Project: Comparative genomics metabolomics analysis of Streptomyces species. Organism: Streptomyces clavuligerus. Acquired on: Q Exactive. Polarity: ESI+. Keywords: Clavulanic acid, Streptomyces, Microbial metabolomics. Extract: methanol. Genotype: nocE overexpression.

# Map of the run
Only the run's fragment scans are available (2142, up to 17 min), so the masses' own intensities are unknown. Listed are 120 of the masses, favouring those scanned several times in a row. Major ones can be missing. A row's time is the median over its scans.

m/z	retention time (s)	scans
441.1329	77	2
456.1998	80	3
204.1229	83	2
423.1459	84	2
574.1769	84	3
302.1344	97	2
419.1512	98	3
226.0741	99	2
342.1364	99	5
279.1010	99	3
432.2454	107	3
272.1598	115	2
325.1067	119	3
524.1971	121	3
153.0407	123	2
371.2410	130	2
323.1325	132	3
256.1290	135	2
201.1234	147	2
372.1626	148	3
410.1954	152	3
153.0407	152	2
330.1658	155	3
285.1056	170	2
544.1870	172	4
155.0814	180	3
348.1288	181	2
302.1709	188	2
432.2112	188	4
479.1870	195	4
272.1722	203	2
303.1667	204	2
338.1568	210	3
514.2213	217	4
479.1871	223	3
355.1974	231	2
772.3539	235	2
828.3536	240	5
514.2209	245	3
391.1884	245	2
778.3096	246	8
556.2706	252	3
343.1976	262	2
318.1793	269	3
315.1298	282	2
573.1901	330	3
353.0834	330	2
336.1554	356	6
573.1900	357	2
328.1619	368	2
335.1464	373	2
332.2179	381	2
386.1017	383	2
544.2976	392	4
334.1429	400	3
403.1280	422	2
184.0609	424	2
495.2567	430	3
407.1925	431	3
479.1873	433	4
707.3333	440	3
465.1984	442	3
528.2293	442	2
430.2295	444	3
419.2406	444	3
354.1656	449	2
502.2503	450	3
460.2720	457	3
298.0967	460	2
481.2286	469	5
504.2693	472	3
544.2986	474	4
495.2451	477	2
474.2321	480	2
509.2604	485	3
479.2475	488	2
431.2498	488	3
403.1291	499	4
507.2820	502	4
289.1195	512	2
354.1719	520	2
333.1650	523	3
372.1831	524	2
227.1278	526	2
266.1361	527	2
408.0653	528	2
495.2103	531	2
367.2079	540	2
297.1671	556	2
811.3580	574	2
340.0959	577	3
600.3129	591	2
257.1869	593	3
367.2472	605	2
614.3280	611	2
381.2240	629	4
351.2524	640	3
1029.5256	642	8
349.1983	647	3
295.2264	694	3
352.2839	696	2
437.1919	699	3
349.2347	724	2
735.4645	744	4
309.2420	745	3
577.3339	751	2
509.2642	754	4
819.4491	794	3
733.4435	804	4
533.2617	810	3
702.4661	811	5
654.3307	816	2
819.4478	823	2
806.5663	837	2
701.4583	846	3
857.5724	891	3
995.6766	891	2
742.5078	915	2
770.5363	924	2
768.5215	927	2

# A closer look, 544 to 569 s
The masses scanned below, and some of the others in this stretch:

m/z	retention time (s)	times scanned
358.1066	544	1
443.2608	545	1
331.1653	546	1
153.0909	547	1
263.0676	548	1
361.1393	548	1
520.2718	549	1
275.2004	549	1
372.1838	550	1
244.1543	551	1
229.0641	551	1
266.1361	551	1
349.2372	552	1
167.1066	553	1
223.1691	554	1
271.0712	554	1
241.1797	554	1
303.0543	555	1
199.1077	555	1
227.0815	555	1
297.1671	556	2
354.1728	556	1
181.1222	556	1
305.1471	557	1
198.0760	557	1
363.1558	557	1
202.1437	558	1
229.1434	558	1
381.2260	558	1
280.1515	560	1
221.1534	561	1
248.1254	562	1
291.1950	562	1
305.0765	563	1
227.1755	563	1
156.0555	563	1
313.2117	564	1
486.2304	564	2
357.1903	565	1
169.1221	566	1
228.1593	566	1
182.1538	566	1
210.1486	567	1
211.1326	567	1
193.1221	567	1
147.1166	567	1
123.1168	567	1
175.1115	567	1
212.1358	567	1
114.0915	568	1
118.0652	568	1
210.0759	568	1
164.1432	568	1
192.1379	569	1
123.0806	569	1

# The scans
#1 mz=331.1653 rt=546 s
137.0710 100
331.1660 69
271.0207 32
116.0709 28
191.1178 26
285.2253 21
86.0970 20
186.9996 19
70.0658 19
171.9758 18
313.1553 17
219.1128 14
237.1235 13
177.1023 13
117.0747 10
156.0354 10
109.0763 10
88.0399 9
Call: Ion C18H23N2O4+, likely [M+H]+ of C18H22N2O4; structure open.
Peaks: 70.0658: C4H8N+ | 86.0970: C5H12N+ | 88.0399: C3H6NO2+ | 109.0763: C6H9N2+ | 116.0709: C5H10NO2+ | 137.0710: C7H9N2O+ | 177.1023: C10H13N2O+ | 191.1178: C11H15N2O+ | 219.1128: C12H15N2O2+ | 237.1235: C12H17N2O3+ | 313.1553: C18H21N2O3+ | 331.1660: C18H23N2O4+ precursor

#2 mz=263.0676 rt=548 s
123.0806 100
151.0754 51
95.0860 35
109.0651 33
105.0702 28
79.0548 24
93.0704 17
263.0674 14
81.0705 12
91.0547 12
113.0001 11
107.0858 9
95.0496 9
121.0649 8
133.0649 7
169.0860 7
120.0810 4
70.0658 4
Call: Best ion formula, uncertain: C10H16O6P+.
Peaks: 79.0548: C6H7+ | 81.0705: C6H9+ | 91.0547: C7H7+ | 93.0704: C7H9+ | 95.0496: C6H7O+ | 95.0860: C7H11+ | 105.0702: C8H9+ | 107.0858: C8H11+ | 109.0651: C7H9O+ | 113.0001: CH6O4P+ | 121.0649: C8H9O+ | 123.0806: C8H11O+ | 133.0649: C9H9O+ | 151.0754: C9H11O2+ | 169.0860: C9H13O3+ | 263.0674: C10H16O6P+ precursor
Ranked candidates for C10H15O6P [M+H]+: COP1(=O)OCC2COC(=O)C2=C(C(C)C)O1: 13% | CCCC1=C2C(=O)OCC2COP(=O)(OC)O1: 3% | other: 84%

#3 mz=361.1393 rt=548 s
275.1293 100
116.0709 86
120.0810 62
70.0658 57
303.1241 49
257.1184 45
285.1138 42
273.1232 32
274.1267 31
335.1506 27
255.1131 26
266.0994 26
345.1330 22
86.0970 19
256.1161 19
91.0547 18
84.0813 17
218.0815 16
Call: Best ion formula, uncertain: C18H21N2O6+. This spectrum alone may not be enough to confirm it.
Peaks: 70.0658: C4H8N+ | 84.0813: C5H10N+ | 86.0970: C5H12N+ | 91.0547: C7H7+ | 116.0709: C5H10NO2+ | 120.0810: C8H10N+ | 218.0815: C12H12NO3+ | 255.1131: C15H15N2O2+ | 257.1184: C16H17O3+ | 273.1232: C15H17N2O3+ | 275.1293: C16H19O4+ | 303.1241: C17H19O5+

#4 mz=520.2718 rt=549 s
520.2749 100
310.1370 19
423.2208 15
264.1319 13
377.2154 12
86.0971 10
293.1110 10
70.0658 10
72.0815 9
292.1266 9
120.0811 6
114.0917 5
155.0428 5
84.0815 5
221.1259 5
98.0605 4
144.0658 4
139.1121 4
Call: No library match. Formula: undetermined. Fragments with one fitting formula: 144.0658 C6H10NO3+, 139.1121 C9H15O+, 120.0811 C8H10N+, 114.0917 C6H12NO+, 98.0605 C5H8NO+, 86.0971 C5H12N+, 70.0658 C4H8N+. Possible markers: 120.0811 (phenylalanine immonium), 86.0971 (leucine or isoleucine immonium), 70.0658 (proline immonium).

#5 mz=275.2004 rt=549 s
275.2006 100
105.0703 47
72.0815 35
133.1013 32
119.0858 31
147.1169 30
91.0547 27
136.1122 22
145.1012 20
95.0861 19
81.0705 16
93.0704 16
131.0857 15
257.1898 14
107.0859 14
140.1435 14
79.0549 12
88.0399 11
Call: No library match. Formula: undetermined. Neutral losses: H2O to 257.1898. Fragments with one fitting formula: 147.1169 C11H15+, 145.1012 C11H13+, 140.1435 C9H18N+, 133.1013 C10H13+, 131.0857 C10H11+, 119.0858 C9H11+, 107.0859 C8H11+, 105.0703 C8H9+, 95.0861 C7H11+, 93.0704 C7H9+, 91.0547 C7H7+, 81.0705 C6H9+, 79.0549 C6H7+. Possible markers: 91.0547 (benzyl or tropylium).

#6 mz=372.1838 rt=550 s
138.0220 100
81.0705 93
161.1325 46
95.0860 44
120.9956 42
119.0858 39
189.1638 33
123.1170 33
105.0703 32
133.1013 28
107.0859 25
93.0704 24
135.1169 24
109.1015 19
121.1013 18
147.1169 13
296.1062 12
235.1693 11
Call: Best ion formula, uncertain: C18H30NO5S+. Another ion of the same compound would help confirm this.
Peaks: 81.0705: C6H9+ | 93.0704: C7H9+ | 95.0860: C7H11+ | 105.0703: C8H9+ | 107.0859: C8H11+ | 109.1015: C8H13+ | 119.0858: C9H11+ | 120.9956: C3H5O3S+ | 121.1013: C9H13+ | 123.1170: C9H15+ | 133.1013: C10H13+ | 135.1169: C10H15+ | 138.0220: C3H8NO3S+ | 147.1169: C11H15+ | 161.1325: C12H17+ | 189.1638: C14H21+ | 235.1693: C15H23O2+

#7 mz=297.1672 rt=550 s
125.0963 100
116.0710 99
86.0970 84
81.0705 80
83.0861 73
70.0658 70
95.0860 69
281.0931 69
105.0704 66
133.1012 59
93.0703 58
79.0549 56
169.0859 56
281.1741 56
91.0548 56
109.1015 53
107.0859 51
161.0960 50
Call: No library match. Formula: undetermined. Fragments with one fitting formula: 133.1012 C10H13+, 125.0963 C8H13O+, 116.0710 C5H10NO2+, 109.1015 C8H13+, 107.0859 C8H11+, 105.0704 C8H9+, 95.0860 C7H11+, 93.0703 C7H9+, 91.0548 C7H7+, 86.0970 C5H12N+, 83.0861 C6H11+, 81.0705 C6H9+, 79.0549 C6H7+, 70.0658 C4H8N+. Possible markers: 91.0548 (benzyl or tropylium), 86.0970 (leucine or isoleucine immonium), 70.0658 (proline immonium).

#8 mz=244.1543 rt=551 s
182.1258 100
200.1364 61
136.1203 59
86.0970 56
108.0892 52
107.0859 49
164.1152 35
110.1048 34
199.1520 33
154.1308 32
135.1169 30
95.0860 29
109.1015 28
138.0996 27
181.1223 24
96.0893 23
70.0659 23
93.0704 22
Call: Best ion formula, uncertain: C12H22NO4+. Some main peaks are unassigned, so the spectrum may be mixed.

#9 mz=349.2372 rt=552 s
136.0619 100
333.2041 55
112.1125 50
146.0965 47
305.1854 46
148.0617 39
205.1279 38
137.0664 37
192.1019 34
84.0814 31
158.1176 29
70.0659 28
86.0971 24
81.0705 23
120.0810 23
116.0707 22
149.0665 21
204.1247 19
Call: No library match. Formula: undetermined. Fragments with one fitting formula: 158.1176 C8H16NO2+, 148.0617 C6H6N5+, 146.0965 C10H12N+, 136.0619 C5H6N5+, 120.0810 C8H10N+, 116.0707 C5H10NO2+, 112.1125 C7H14N+, 86.0971 C5H12N+, 84.0814 C5H10N+, 81.0705 C6H9+. Possible markers: 136.0619 (protonated adenine), 120.0810 (phenylalanine immonium), 86.0971 (leucine or isoleucine immonium).

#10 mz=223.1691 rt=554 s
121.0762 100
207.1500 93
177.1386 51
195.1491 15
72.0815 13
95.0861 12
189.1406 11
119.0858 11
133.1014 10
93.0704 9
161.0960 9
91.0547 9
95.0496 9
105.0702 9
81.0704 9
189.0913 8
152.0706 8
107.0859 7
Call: The ion is C14H23O2+. This scan alone may not settle the call. Some main peaks are unassigned, so the spectrum may be mixed.

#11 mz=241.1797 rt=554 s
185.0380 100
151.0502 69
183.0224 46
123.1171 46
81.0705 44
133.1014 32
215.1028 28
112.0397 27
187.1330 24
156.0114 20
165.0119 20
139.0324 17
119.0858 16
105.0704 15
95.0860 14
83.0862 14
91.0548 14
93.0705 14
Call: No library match. Formula: undetermined. Fragments with one fitting formula: 123.1171 C9H15+, 95.0860 C7H11+, 93.0705 C7H9+, 83.0862 C6H11+, 81.0705 C6H9+.

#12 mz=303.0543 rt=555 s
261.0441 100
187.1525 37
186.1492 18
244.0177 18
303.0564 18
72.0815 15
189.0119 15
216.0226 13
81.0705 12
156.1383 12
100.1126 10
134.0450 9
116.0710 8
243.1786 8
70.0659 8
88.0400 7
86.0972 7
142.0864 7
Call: Ion C13H11N4O3S+, likely [M+H]+ of C13H10N4O3S; structure open. This scan alone may not settle the call.
Peaks: 88.0400: C3H6NO2+ | 189.0119: C9H5N2OS+ | 216.0226: C10H6N3OS+ | 244.0177: C11H6N3O2S+ | 261.0441: C11H9N4O2S+ | 303.0564: C13H11N4O3S+ precursor

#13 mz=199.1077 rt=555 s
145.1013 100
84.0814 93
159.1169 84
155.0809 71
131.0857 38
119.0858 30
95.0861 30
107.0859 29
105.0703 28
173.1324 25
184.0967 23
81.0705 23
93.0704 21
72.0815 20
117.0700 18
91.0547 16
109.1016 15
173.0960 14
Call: Best ion formula, uncertain: C9H15N2O3+.

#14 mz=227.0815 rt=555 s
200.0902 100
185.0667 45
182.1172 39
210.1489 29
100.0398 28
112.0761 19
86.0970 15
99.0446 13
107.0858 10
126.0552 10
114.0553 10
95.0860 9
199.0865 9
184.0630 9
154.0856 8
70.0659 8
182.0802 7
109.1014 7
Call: The ion is C13H11N2O2+. This scan alone may not settle the call. Some main peaks are unassigned, so the spectrum may be mixed.

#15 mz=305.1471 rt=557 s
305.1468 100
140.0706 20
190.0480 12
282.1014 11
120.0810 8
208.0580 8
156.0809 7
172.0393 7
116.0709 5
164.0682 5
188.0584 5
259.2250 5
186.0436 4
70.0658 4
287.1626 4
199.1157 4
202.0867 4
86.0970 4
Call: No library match. Formula: undetermined. Fragments with one fitting formula: 140.0706 C7H10NO2+, 120.0810 C8H10N+, 116.0709 C5H10NO2+, 86.0970 C5H12N+. Possible markers: 120.0810 (phenylalanine immonium), 86.0970 (leucine or isoleucine immonium).

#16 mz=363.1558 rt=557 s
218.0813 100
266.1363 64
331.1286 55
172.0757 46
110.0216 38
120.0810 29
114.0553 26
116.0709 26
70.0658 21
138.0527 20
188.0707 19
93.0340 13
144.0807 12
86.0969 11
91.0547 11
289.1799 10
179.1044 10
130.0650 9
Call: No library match. Formula: undetermined. Fragments with one fitting formula: 144.0807 C10H10N+, 130.0650 C9H8N+, 120.0810 C8H10N+, 116.0709 C5H10NO2+, 114.0553 C5H8NO2+, 93.0340 C6H5O+, 91.0547 C7H7+, 86.0969 C5H12N+. Possible markers: 120.0810 (phenylalanine immonium).

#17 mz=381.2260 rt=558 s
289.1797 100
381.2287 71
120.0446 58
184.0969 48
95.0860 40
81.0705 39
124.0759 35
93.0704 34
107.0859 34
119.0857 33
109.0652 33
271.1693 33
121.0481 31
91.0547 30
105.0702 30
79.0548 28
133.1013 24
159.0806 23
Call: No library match. Formula: undetermined. Fragments with one fitting formula: 133.1013 C10H13+, 124.0759 C7H10NO+, 119.0857 C9H11+, 109.0652 C7H9O+, 107.0859 C8H11+, 105.0702 C8H9+, 95.0860 C7H11+, 93.0704 C7H9+, 91.0547 C7H7+, 81.0705 C6H9+, 79.0548 C6H7+. Possible markers: 91.0547 (benzyl or tropylium).

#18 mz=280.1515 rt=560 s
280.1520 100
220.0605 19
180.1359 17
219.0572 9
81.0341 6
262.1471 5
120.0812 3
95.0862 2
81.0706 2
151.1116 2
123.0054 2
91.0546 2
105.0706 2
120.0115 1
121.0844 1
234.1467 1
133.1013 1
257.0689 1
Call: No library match. Formula: undetermined. Fragments with one fitting formula: 151.1116 C10H15O+, 95.0862 C7H11+, 81.0341 C5H5O+.

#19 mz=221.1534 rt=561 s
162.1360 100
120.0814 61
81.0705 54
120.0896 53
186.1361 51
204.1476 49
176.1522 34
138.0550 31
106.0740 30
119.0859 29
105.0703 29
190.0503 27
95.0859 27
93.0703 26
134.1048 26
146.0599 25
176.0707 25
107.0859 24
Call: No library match. Formula: undetermined. Fragments with one fitting formula: 119.0859 C9H11+, 107.0859 C8H11+, 105.0703 C8H9+, 95.0859 C7H11+, 93.0703 C7H9+, 81.0705 C6H9+.

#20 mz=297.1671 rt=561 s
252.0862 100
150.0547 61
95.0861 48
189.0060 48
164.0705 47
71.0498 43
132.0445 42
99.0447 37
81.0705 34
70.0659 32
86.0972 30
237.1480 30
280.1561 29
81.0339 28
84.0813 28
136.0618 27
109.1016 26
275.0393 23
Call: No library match. Formula: undetermined. Fragments with one fitting formula: 136.0618 C5H6N5+, 109.1016 C8H13+, 99.0447 C5H7O2+, 95.0861 C7H11+, 86.0972 C5H12N+, 84.0813 C5H10N+, 81.0705 C6H9+, 81.0339 C5H5O+, 71.0498 C4H7O+. Possible markers: 136.0618 (protonated adenine), 86.0972 (leucine or isoleucine immonium), 84.0813 (lysine or pipecolate immonium).

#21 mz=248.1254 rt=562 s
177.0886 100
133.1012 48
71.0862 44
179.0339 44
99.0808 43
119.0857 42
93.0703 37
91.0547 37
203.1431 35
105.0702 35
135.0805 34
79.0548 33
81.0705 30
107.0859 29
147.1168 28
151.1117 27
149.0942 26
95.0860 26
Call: Ion C12H19NNaO3+, likely [M+Na]+ of C12H19NO3; structure open. Another ion of the same compound would help confirm this.
Peaks: 71.0862: C5H11+ | 79.0548: C6H7+ | 81.0705: C6H9+ | 91.0547: C7H7+ | 93.0703: C7H9+ | 95.0860: C7H11+ | 99.0808: C6H11O+ | 105.0702: C8H9+ | 107.0859: C8H11+ | 119.0857: C9H11+ | 133.1012: C10H13+ | 135.0805: C9H11O+ | 147.1168: C11H15+ | 149.0942: C8H14NaO+ | 151.1117: C10H15O+ | 177.0886: C9H14NaO2+

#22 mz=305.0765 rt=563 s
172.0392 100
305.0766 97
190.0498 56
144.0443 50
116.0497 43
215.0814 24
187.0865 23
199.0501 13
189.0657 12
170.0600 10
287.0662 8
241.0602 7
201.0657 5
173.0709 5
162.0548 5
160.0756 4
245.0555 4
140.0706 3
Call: [M+H]+ of C14H12N2O6; a weak lead is 2-(2-oxo-1,2-dihydroquinoline-4-carboxamido)succinic acid, O=C(O)CC(NC(=O)c1cc(O)nc2ccccc12)C(=O)O or something close to it. Class: Carboxylic acids and derivatives.
Peaks: 116.0497: C8H6N+ | 144.0443: C9H6NO+ | 160.0756: C10H10NO+ | 162.0548: C9H8NO2+ | 170.0600: C11H8NO+ | 172.0392: C10H6NO2+ | 173.0709: C10H9N2O+ | 187.0865: C11H11N2O+ | 189.0657: C10H9N2O2+ | 190.0498: C10H8NO3+ | 199.0501: C11H7N2O2+ | 201.0657: C11H9N2O2+ | 215.0814: C12H11N2O2+ | 287.0662: C14H11N2O5+ | 305.0766: C14H13N2O6+ precursor
Ranked candidates for C14H12N2O6 [M+H]+: 2-(2-oxo-1,2-dihydroquinoline-4-carboxamido)succinic acid, O=C(O)CC(NC(=O)c1cc(O)nc2ccccc12)C(=O)O: 30% | other: 70%

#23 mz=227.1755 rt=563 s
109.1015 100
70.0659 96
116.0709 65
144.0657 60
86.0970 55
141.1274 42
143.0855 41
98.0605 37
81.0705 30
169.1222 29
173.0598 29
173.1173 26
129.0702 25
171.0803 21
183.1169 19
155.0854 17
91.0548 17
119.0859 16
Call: Ion C12H23N2O2+, likely [M+H]+ of C12H22N2O2; structure open. This scan alone may not settle the call.
Peaks: 70.0659: C4H8N+ | 81.0705: C6H9+ | 86.0970: C5H12N+ | 91.0548: C7H7+ | 98.0605: C5H8NO+ | 109.1015: C8H13+ | 116.0709: C5H10NO2+ | 119.0859: C9H11+ | 141.1274: C9H17O+ | 169.1222: C10H17O2+
Ranked candidates for C12H22N2O2 [M+H]+: 1,4-diazacyclotetradecane-2,3-dione, O=C1NCCCCCCCCCCNC1=O: 7% | CCCCCC=CCCCNC(=O)C(N)=O (in silico): 4% | other: 89%

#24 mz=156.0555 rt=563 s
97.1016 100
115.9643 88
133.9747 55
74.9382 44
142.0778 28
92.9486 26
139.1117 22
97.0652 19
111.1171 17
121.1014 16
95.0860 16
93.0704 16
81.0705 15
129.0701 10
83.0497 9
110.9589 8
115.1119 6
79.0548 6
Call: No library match. Formula: undetermined. Fragments with one fitting formula: 93.0704 C7H9+, 83.0497 C5H7O+, 79.0548 C6H7+.

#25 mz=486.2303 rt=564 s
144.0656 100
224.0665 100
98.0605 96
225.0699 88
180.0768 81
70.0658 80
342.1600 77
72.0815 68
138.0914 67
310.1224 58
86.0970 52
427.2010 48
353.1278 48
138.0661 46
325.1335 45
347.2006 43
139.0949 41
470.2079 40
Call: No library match. Formula: undetermined. Fragments with one fitting formula: 144.0656 C6H10NO3+, 138.0914 C8H12NO+, 138.0661 C6H8N3O+, 98.0605 C5H8NO+, 86.0970 C5H12N+, 72.0815 C4H10N+. Possible markers: 86.0970 (leucine or isoleucine immonium).

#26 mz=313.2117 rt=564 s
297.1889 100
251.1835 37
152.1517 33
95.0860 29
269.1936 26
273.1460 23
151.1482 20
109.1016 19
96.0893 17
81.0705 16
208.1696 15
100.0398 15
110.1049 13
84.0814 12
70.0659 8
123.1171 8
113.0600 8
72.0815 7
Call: The ion is C16H29N2O4+. This scan alone may not settle the call. Some main peaks are unassigned, so the spectrum may be mixed.

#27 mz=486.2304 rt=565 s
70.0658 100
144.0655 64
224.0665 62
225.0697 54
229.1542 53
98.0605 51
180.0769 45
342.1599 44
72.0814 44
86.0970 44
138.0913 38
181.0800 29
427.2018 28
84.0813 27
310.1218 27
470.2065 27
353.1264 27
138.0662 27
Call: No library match. Formula: undetermined. Fragments with one fitting formula: 144.0655 C6H10NO3+, 138.0913 C8H12NO+, 138.0662 C6H8N3O+, 98.0605 C5H8NO+, 86.0970 C5H12N+, 84.0813 C5H10N+, 72.0814 C4H10N+, 70.0658 C4H8N+. Possible markers: 86.0970 (leucine or isoleucine immonium), 84.0813 (lysine or pipecolate immonium), 70.0658 (proline immonium).

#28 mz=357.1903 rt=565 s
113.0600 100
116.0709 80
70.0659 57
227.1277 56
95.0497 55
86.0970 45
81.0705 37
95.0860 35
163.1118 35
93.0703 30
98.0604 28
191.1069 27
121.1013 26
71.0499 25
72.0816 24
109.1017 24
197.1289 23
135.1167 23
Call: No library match. Formula: undetermined. Fragments with one fitting formula: 163.1118 C11H15O+, 135.1167 C10H15+, 121.1013 C9H13+, 116.0709 C5H10NO2+, 113.0600 C6H9O2+, 109.1017 C8H13+, 98.0604 C5H8NO+, 95.0860 C7H11+, 95.0497 C6H7O+, 93.0703 C7H9+, 86.0970 C5H12N+, 81.0705 C6H9+. Possible markers: 86.0970 (leucine or isoleucine immonium).

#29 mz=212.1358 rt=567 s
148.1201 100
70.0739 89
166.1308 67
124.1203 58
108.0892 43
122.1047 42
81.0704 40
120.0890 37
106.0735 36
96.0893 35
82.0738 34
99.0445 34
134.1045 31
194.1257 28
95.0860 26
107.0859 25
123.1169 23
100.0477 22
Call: The ion is C12H19O3+. The selected precursor is its M+1 isotope peak.

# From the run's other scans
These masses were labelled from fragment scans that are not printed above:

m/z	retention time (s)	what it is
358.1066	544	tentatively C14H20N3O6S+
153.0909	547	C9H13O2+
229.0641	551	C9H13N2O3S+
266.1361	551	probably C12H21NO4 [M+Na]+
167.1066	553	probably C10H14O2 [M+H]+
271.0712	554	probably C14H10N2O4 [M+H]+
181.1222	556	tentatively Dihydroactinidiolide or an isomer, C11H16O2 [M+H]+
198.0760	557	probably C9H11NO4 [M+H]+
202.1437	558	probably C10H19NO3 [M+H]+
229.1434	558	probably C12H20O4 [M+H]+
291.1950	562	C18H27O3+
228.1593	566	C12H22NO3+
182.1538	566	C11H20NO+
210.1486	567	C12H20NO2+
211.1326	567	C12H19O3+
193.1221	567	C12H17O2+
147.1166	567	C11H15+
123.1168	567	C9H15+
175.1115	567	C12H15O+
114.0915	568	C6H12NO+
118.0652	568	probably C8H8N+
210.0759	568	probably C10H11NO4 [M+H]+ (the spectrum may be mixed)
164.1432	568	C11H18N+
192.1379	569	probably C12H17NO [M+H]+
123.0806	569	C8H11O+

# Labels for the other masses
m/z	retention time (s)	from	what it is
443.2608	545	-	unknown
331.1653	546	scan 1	probably C18H22N2O4 [M+H]+
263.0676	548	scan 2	tentatively C10H16O6P+
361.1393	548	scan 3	tentatively C18H21N2O6+
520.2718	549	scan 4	unknown
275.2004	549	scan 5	unknown
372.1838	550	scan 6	tentatively C18H30NO5S+
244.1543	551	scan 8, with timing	probably [M+H]+ of the molecule that gives 266.1361 (C12H21NO4)
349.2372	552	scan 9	unknown
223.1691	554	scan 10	probably C14H23O2+ (the spectrum may be mixed)
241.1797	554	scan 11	unknown
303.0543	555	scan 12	probably C13H10N4O3S [M+H]+
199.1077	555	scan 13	tentatively C9H15N2O3+
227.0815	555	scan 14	probably C13H11N2O2+ (the spectrum may be mixed)
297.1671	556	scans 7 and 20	unknown
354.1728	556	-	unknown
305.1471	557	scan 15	unknown
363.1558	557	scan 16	unknown
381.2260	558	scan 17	unknown
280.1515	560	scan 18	unknown
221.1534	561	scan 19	unknown
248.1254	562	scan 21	probably C12H19NO3 [M+Na]+
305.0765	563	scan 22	tentatively 2-(2-oxo-1,2-dihydroquinoline-4-carboxamido)succinic acid or an isomer, C14H12N2O6 [M+H]+
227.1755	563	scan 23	probably C12H22N2O2 [M+H]+
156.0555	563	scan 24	unknown
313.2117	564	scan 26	probably C16H29N2O4+ (the spectrum may be mixed)
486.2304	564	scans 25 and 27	unknown
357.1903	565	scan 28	unknown
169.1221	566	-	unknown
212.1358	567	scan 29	perhaps an isotope peak of C12H19O3+

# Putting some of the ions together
- At 551 s, 2 masses probably come from one molecule, C12H21NO4: 266.1361 [M+Na]+ and 244.1543 [M+H]+.